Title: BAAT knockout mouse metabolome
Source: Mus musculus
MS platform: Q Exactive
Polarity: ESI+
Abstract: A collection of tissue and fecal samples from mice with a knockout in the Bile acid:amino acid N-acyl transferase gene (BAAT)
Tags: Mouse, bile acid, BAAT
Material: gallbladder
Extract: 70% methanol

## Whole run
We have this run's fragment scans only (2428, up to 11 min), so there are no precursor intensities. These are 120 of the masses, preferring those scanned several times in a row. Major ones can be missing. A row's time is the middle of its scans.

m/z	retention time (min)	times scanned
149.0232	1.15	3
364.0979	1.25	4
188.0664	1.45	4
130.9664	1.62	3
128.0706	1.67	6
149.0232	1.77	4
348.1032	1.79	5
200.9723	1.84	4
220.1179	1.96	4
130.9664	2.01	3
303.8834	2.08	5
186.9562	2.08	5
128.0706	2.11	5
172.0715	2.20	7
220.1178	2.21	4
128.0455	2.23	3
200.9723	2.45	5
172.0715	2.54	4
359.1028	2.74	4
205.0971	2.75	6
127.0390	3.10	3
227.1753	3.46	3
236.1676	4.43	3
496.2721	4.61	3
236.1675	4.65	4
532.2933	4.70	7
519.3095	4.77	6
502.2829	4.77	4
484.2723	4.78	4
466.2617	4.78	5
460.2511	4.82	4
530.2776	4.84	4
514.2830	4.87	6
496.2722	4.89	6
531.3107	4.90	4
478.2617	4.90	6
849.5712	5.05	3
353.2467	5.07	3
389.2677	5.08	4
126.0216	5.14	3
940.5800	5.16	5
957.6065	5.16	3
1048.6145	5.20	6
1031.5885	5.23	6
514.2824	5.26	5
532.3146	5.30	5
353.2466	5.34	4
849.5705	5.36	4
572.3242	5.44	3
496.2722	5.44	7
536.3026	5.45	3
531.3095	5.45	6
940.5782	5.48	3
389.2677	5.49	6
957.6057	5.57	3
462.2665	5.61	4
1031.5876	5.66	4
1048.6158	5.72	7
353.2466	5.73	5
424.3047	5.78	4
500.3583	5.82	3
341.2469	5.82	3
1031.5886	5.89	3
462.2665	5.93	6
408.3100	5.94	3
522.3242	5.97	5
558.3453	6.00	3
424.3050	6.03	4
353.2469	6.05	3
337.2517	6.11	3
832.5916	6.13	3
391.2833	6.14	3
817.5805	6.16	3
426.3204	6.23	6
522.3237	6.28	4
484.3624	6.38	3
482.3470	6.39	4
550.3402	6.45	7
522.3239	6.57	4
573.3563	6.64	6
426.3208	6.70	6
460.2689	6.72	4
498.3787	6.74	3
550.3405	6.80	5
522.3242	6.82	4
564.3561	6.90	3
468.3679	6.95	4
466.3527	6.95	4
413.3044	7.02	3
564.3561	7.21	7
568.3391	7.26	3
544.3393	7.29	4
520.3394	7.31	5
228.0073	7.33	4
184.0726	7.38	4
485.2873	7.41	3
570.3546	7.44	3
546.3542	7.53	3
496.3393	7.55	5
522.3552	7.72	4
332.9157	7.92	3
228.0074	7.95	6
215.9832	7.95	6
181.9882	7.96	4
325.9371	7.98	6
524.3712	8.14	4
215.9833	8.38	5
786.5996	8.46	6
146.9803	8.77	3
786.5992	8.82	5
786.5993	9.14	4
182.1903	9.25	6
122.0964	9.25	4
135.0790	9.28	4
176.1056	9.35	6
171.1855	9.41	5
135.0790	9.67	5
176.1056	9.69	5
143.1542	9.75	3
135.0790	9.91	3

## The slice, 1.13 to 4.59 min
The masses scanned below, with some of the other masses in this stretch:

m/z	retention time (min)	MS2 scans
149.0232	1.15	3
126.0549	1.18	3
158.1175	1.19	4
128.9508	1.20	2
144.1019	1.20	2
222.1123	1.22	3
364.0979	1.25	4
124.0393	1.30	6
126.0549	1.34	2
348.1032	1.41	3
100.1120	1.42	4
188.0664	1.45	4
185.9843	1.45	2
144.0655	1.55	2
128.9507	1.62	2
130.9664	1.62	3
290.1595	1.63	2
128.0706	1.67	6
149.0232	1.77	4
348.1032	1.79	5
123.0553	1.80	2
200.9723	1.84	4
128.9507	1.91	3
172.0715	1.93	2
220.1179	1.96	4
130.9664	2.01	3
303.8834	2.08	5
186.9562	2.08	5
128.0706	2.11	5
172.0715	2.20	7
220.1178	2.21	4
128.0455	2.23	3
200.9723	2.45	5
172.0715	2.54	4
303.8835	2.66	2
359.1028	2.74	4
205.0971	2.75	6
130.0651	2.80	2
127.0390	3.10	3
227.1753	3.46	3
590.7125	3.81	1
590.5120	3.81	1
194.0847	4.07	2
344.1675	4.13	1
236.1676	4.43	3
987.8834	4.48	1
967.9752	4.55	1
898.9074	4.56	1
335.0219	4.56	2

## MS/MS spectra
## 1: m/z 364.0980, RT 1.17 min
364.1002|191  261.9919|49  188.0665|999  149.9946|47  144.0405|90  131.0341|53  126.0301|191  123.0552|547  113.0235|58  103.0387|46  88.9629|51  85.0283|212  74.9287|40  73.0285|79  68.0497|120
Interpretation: Likely formula C12H17N3O10 ([M+H]+, ion C12H18N3O10+). Class: Organooxygen compounds.
Chance of each structure for C12H17N3O10 [M+H]+:
O=C(O)C1OC(OCCn2c([N+](=O)[O-])cnc2CO)C(O)C(O)C1O: 0.47
O=C(O)C1OC(OCc2ncc([N+](=O)[O-])n2CCO)C(O)C(O)C1O (in silico): 0.07
something else: 0.46
Peak formulas, by exact mass:
68.0497 C4H6N+
73.0285 C3H5O2+
85.0283 C4H5O2+
103.0387 C4H7O3+
113.0235 C5H5O3+
123.0552 C6H7N2O+
126.0301 C4H4N3O2+
131.0341 C5H7O4+
144.0405 C4H6N3O3+
188.0665 C6H10N3O4+
364.1002 C12H18N3O10+ precursor

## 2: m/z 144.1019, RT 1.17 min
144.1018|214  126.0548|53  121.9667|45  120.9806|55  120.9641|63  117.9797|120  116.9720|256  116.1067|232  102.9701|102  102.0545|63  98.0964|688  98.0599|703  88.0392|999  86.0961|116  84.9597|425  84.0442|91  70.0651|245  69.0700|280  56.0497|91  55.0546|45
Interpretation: The ion is C7H14NO2+.
Peak formulas, by exact mass:
55.0546 C4H7+
56.0497 C3H6N+
69.0700 C5H9+
70.0651 C4H8N+
84.0442 C4H6NO+
86.0961 C5H12N+
88.0392 C3H6NO2+
98.0599 C5H8NO+
98.0964 C6H12N+
102.0545 C4H8NO2+
116.1067 C6H14NO+
144.1018 C7H14NO2+ precursor

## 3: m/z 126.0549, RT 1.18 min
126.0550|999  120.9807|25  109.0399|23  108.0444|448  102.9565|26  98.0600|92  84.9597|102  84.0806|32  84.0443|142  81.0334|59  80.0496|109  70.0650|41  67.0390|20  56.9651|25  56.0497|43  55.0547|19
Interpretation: Likely formula C6H7NO2 ([M+H]+, ion C6H8NO2+).
Chance of each structure for C6H7NO2 [M+H]+:
4-Aminocatechol, Nc1ccc(O)c(O)c1: 0.13
3-aminobenzene-1,2-diol, Nc1cccc(O)c1O: 0.03
4-aminobenzene-1,3-diol, Nc1ccc(O)cc1O: 0.03
something else: 0.81
Peak formulas, by exact mass:
55.0547 C4H7+
56.0497 C3H6N+
70.0650 C4H8N+
80.0496 C5H6N+
81.0334 C5H5O+
84.0443 C4H6NO+
98.0600 C5H8NO+
108.0444 C6H6NO+
126.0550 C6H8NO2+ precursor

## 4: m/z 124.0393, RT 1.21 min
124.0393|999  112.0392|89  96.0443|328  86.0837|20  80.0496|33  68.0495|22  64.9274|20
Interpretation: The ion is C6H6NO2+.
Peak formulas, by exact mass:
68.0495 C4H6N+
80.0496 C5H6N+
96.0443 C5H6NO+
124.0393 C6H6NO2+ precursor

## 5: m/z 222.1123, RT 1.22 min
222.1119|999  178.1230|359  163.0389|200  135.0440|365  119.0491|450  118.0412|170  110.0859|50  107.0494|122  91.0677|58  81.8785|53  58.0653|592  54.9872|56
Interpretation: The ion is C12H16NO3+.
Peak formulas, by exact mass:
58.0653 C3H8N+
107.0494 C7H7O+
118.0412 C8H6O+•
119.0491 C8H7O+
135.0440 C8H7O2+
163.0389 C9H7O3+
178.1230 C11H16NO+
222.1119 C12H16NO3+ precursor

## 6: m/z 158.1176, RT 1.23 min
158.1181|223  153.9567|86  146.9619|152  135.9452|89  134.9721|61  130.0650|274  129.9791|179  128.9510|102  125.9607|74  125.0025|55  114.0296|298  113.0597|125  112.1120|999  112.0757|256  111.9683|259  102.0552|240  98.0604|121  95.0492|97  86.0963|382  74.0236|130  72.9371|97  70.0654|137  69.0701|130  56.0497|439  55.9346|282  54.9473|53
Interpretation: The ion is C8H16NO2+.
Peak formulas, by exact mass:
56.0497 C3H6N+
69.0701 C5H9+
70.0654 C4H8N+
74.0236 C2H4NO2+
86.0963 C5H12N+
95.0492 C6H7O+
98.0604 C5H8NO+
102.0552 C4H8NO2+
112.0757 C6H10NO+
112.1120 C7H14N+
113.0597 C6H9O2+
158.1181 C8H16NO2+ precursor

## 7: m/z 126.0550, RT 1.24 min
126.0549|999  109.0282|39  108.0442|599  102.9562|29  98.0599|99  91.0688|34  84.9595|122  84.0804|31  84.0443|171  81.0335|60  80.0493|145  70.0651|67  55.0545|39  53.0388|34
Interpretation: Likely formula C6H7NO2 ([M+H]+, ion C6H8NO2+).
Chance of each structure for C6H7NO2 [M+H]+:
4-Aminocatechol, Nc1ccc(O)c(O)c1: 0.13
3-aminobenzene-1,2-diol, Nc1cccc(O)c1O: 0.03
4-aminobenzene-1,3-diol, Nc1ccc(O)cc1O: 0.03
something else: 0.81
Peak formulas, by exact mass:
53.0388 C4H5+
55.0545 C4H7+
70.0651 C4H8N+
80.0493 C5H6N+
81.0335 C5H5O+
84.0443 C4H6NO+
98.0599 C5H8NO+
108.0442 C6H6NO+
109.0282 C6H5O2+
126.0549 C6H8NO2+ precursor

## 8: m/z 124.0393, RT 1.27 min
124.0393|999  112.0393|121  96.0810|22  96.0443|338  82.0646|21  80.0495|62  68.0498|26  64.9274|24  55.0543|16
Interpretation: The ion is C6H6NO2+.
Peak formulas, by exact mass:
68.0498 C4H6N+
80.0495 C5H6N+
96.0443 C5H6NO+
124.0393 C6H6NO2+ precursor

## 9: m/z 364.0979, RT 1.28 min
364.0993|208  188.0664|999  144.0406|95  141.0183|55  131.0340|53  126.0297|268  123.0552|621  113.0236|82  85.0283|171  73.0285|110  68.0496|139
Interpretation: Likely formula C12H17N3O10 ([M+H]+, ion C12H18N3O10+). Class: Organooxygen compounds.
Chance of each structure for C12H17N3O10 [M+H]+:
O=C(O)C1OC(OCCn2c([N+](=O)[O-])cnc2CO)C(O)C(O)C1O: 0.47
O=C(O)C1OC(OCc2ncc([N+](=O)[O-])n2CCO)C(O)C(O)C1O (in silico): 0.07
something else: 0.46
Peak formulas, by exact mass:
68.0496 C4H6N+
73.0285 C3H5O2+
85.0283 C4H5O2+
113.0236 C5H5O3+
123.0552 C6H7N2O+
126.0297 C4H4N3O2+
131.0340 C5H7O4+
141.0183 C6H5O4+
144.0406 C4H6N3O3+
188.0664 C6H10N3O4+
364.0993 C12H18N3O10+ precursor

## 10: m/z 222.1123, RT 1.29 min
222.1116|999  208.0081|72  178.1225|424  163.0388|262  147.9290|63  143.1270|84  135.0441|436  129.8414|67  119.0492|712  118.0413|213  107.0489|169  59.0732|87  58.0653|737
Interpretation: The ion is C12H16NO3+.
Peak formulas, by exact mass:
58.0653 C3H8N+
107.0489 C7H7O+
118.0413 C8H6O+•
119.0492 C8H7O+
135.0441 C8H7O2+
163.0388 C9H7O3+
178.1225 C11H16NO+
222.1116 C12H16NO3+ precursor

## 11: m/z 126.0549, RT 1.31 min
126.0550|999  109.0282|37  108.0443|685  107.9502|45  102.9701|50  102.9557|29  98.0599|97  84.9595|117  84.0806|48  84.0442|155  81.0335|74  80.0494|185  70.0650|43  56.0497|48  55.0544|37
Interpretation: Likely formula C6H7NO2 ([M+H]+, ion C6H8NO2+).
Chance of each structure for C6H7NO2 [M+H]+:
4-Aminocatechol, Nc1ccc(O)c(O)c1: 0.13
3-aminobenzene-1,2-diol, Nc1cccc(O)c1O: 0.03
4-aminobenzene-1,3-diol, Nc1ccc(O)cc1O: 0.03
something else: 0.81
Peak formulas, by exact mass:
55.0544 C4H7+
56.0497 C3H6N+
70.0650 C4H8N+
80.0494 C5H6N+
81.0335 C5H5O+
84.0442 C4H6NO+
98.0599 C5H8NO+
108.0443 C6H6NO+
109.0282 C6H5O2+
126.0550 C6H8NO2+ precursor

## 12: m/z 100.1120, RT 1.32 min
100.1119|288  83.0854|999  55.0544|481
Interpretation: The ion is C6H14N+. Class: Organonitrogen compounds.
Peak formulas, by exact mass:
55.0544 C4H7+
83.0854 C6H11+
100.1119 C6H14N+ precursor

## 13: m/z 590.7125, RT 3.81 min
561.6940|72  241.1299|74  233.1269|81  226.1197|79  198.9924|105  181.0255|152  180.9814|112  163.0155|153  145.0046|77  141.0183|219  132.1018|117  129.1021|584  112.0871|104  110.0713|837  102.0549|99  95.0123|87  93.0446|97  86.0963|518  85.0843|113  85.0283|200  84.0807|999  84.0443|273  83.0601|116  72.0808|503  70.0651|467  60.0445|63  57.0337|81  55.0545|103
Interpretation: By mass alone: 141.0183 C6H5O4+, 132.1018 C6H14NO2+, 129.1021 C6H13N2O+, 110.0713 C5H8N3+, 102.0549 C4H8NO2+, 95.0123 C5H3O2+, 93.0446 C5H5N2+, 86.0963 C5H12N+, 85.0283 C4H5O2+, 84.0807 C5H10N+, 84.0443 C4H6NO+, 83.0601 C4H7N2+, 72.0808 C4H10N+, 70.0651 C4H8N+, 60.0445 C2H6NO+, 57.0337 C3H5O+, 55.0545 C4H7+.

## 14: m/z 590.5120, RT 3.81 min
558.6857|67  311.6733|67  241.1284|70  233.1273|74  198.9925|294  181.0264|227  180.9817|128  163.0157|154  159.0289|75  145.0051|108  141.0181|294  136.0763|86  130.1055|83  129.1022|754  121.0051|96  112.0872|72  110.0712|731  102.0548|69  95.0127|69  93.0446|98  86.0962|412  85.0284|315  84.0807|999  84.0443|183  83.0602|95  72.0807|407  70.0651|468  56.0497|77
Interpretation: By mass alone: 136.0763 C8H10NO+, 129.1022 C6H13N2O+, 110.0712 C5H8N3+, 102.0548 C4H8NO2+, 95.0127 C5H3O2+, 93.0446 C5H5N2+, 86.0962 C5H12N+, 85.0284 C4H5O2+, 84.0807 C5H10N+, 84.0443 C4H6NO+, 83.0602 C4H7N2+, 72.0807 C4H10N+, 70.0651 C4H8N+, 56.0497 C3H6N+.

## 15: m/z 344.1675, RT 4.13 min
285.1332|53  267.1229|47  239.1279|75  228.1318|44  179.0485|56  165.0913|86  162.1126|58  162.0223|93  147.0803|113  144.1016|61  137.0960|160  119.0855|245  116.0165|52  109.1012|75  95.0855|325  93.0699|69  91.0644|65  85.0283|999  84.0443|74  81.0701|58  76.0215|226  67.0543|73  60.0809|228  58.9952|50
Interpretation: Tentative formulas, best first: C20H26NO2S+ 0.33; C14H27NNaO7+ 0.11. By mass alone: 165.0913 C10H13O2+, 162.1126 C7H16NO3+, 144.1016 C7H14NO2+, 137.0960 C9H13O+, 119.0855 C9H11+, 109.1012 C8H13+, 95.0855 C7H11+, 93.0699 C7H9+, 85.0283 C4H5O2+, 84.0443 C4H6NO+, 81.0701 C6H9+, 67.0543 C5H7+, 60.0809 C3H10N+.

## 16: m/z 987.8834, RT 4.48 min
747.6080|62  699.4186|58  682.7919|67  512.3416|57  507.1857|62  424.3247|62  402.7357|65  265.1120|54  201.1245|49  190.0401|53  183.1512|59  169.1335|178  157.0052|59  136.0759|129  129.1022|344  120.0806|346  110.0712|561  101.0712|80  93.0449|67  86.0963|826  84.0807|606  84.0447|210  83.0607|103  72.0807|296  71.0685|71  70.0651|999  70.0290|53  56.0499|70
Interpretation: By mass alone: 169.1335 C9H17N2O+, 136.0759 C8H10NO+, 129.1022 C6H13N2O+, 120.0806 C8H10N+, 110.0712 C5H8N3+, 101.0712 C4H9N2O+, 93.0449 C5H5N2+, 86.0963 C5H12N+, 84.0807 C5H10N+, 84.0447 C4H6NO+, 83.0607 C4H7N2+, 72.0807 C4H10N+, 70.0651 C4H8N+, 70.0290 C3H4NO+, 56.0499 C3H6N+.

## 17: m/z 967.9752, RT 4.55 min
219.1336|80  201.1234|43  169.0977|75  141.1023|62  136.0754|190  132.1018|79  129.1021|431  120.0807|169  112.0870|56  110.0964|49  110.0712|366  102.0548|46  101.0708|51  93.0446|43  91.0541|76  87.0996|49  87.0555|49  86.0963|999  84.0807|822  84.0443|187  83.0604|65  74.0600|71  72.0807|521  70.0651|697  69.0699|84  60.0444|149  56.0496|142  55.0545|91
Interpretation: By mass alone: 141.1023 C7H13N2O+, 136.0754 C8H10NO+, 132.1018 C6H14NO2+, 129.1021 C6H13N2O+, 120.0807 C8H10N+, 112.0870 C5H10N3+, 110.0712 C5H8N3+, 101.0708 C4H9N2O+, 91.0541 C7H7+, 86.0963 C5H12N+, 84.0807 C5H10N+, 84.0443 C4H6NO+, 83.0604 C4H7N2+, 74.0600 C3H8NO+, 72.0807 C4H10N+, 70.0651 C4H8N+, 69.0699 C5H9+, 60.0444 C2H6NO+, 56.0496 C3H6N+, 55.0545 C4H7+.

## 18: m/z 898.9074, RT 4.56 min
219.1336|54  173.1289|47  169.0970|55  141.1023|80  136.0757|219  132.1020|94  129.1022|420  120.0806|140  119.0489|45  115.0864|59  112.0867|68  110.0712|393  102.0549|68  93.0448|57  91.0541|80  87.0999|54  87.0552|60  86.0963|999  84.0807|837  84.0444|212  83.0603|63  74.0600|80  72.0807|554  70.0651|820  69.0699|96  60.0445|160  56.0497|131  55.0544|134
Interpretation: By mass alone: 169.0970 C8H13N2O2+, 141.1023 C7H13N2O+, 136.0757 C8H10NO+, 132.1020 C6H14NO2+, 129.1022 C6H13N2O+, 120.0806 C8H10N+, 115.0864 C5H11N2O+, 112.0867 C5H10N3+, 110.0712 C5H8N3+, 102.0549 C4H8NO2+, 93.0448 C5H5N2+, 91.0541 C7H7+, 87.0552 C3H7N2O+, 86.0963 C5H12N+, 84.0807 C5H10N+, 84.0444 C4H6NO+, 83.0603 C4H7N2+, 74.0600 C3H8NO+, 72.0807 C4H10N+, 70.0651 C4H8N+, 69.0699 C5H9+, 60.0445 C2H6NO+, 56.0497 C3H6N+, 55.0544 C4H7+.

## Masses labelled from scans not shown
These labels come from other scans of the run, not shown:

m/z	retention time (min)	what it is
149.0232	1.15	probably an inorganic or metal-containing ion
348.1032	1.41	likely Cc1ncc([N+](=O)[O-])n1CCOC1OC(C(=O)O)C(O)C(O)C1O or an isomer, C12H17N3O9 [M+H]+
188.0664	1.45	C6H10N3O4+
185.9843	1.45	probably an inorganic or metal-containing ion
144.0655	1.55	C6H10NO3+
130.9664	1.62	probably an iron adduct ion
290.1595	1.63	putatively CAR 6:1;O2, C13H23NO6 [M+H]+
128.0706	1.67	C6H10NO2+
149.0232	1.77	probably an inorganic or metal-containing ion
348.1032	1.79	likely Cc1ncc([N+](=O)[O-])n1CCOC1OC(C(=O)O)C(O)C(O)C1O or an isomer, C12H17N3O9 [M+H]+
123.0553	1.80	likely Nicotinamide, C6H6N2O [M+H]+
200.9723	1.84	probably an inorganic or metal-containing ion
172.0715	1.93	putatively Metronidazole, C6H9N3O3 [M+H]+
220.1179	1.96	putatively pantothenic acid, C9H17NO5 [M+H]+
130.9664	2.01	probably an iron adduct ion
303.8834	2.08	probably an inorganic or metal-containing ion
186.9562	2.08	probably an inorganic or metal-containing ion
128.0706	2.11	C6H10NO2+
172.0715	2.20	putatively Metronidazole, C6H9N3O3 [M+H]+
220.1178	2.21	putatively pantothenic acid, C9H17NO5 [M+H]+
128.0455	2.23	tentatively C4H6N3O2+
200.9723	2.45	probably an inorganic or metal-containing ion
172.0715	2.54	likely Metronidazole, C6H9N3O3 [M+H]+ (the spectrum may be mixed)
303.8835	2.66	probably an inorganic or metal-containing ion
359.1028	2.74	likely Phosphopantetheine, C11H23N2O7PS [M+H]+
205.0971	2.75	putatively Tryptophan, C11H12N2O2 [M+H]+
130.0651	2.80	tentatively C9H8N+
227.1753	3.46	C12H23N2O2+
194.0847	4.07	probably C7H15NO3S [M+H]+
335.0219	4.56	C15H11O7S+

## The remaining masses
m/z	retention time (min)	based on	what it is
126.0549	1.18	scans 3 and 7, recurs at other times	probably C6H7NO2 [M+H]+ (perhaps background, or a peak's tail)
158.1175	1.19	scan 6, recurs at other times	C8H16NO2+ (perhaps background, or a peak's tail)
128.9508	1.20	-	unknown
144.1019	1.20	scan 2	C7H14NO2+
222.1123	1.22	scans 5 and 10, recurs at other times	C12H16NO3+ (perhaps background, or a peak's tail)
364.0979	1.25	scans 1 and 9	probably C12H17N3O10 [M+H]+
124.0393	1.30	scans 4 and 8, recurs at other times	C6H6NO2+ (perhaps background, or a peak's tail)
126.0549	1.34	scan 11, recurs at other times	probably C6H7NO2 [M+H]+ (perhaps background, or a peak's tail)
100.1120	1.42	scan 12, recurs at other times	C6H14N+ (perhaps background, or a peak's tail)
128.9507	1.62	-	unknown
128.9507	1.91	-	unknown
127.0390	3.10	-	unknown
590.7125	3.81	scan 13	unknown
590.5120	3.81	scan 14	unknown
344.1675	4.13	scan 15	unknown
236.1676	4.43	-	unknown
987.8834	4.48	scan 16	unknown
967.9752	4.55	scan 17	unknown
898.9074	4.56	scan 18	unknown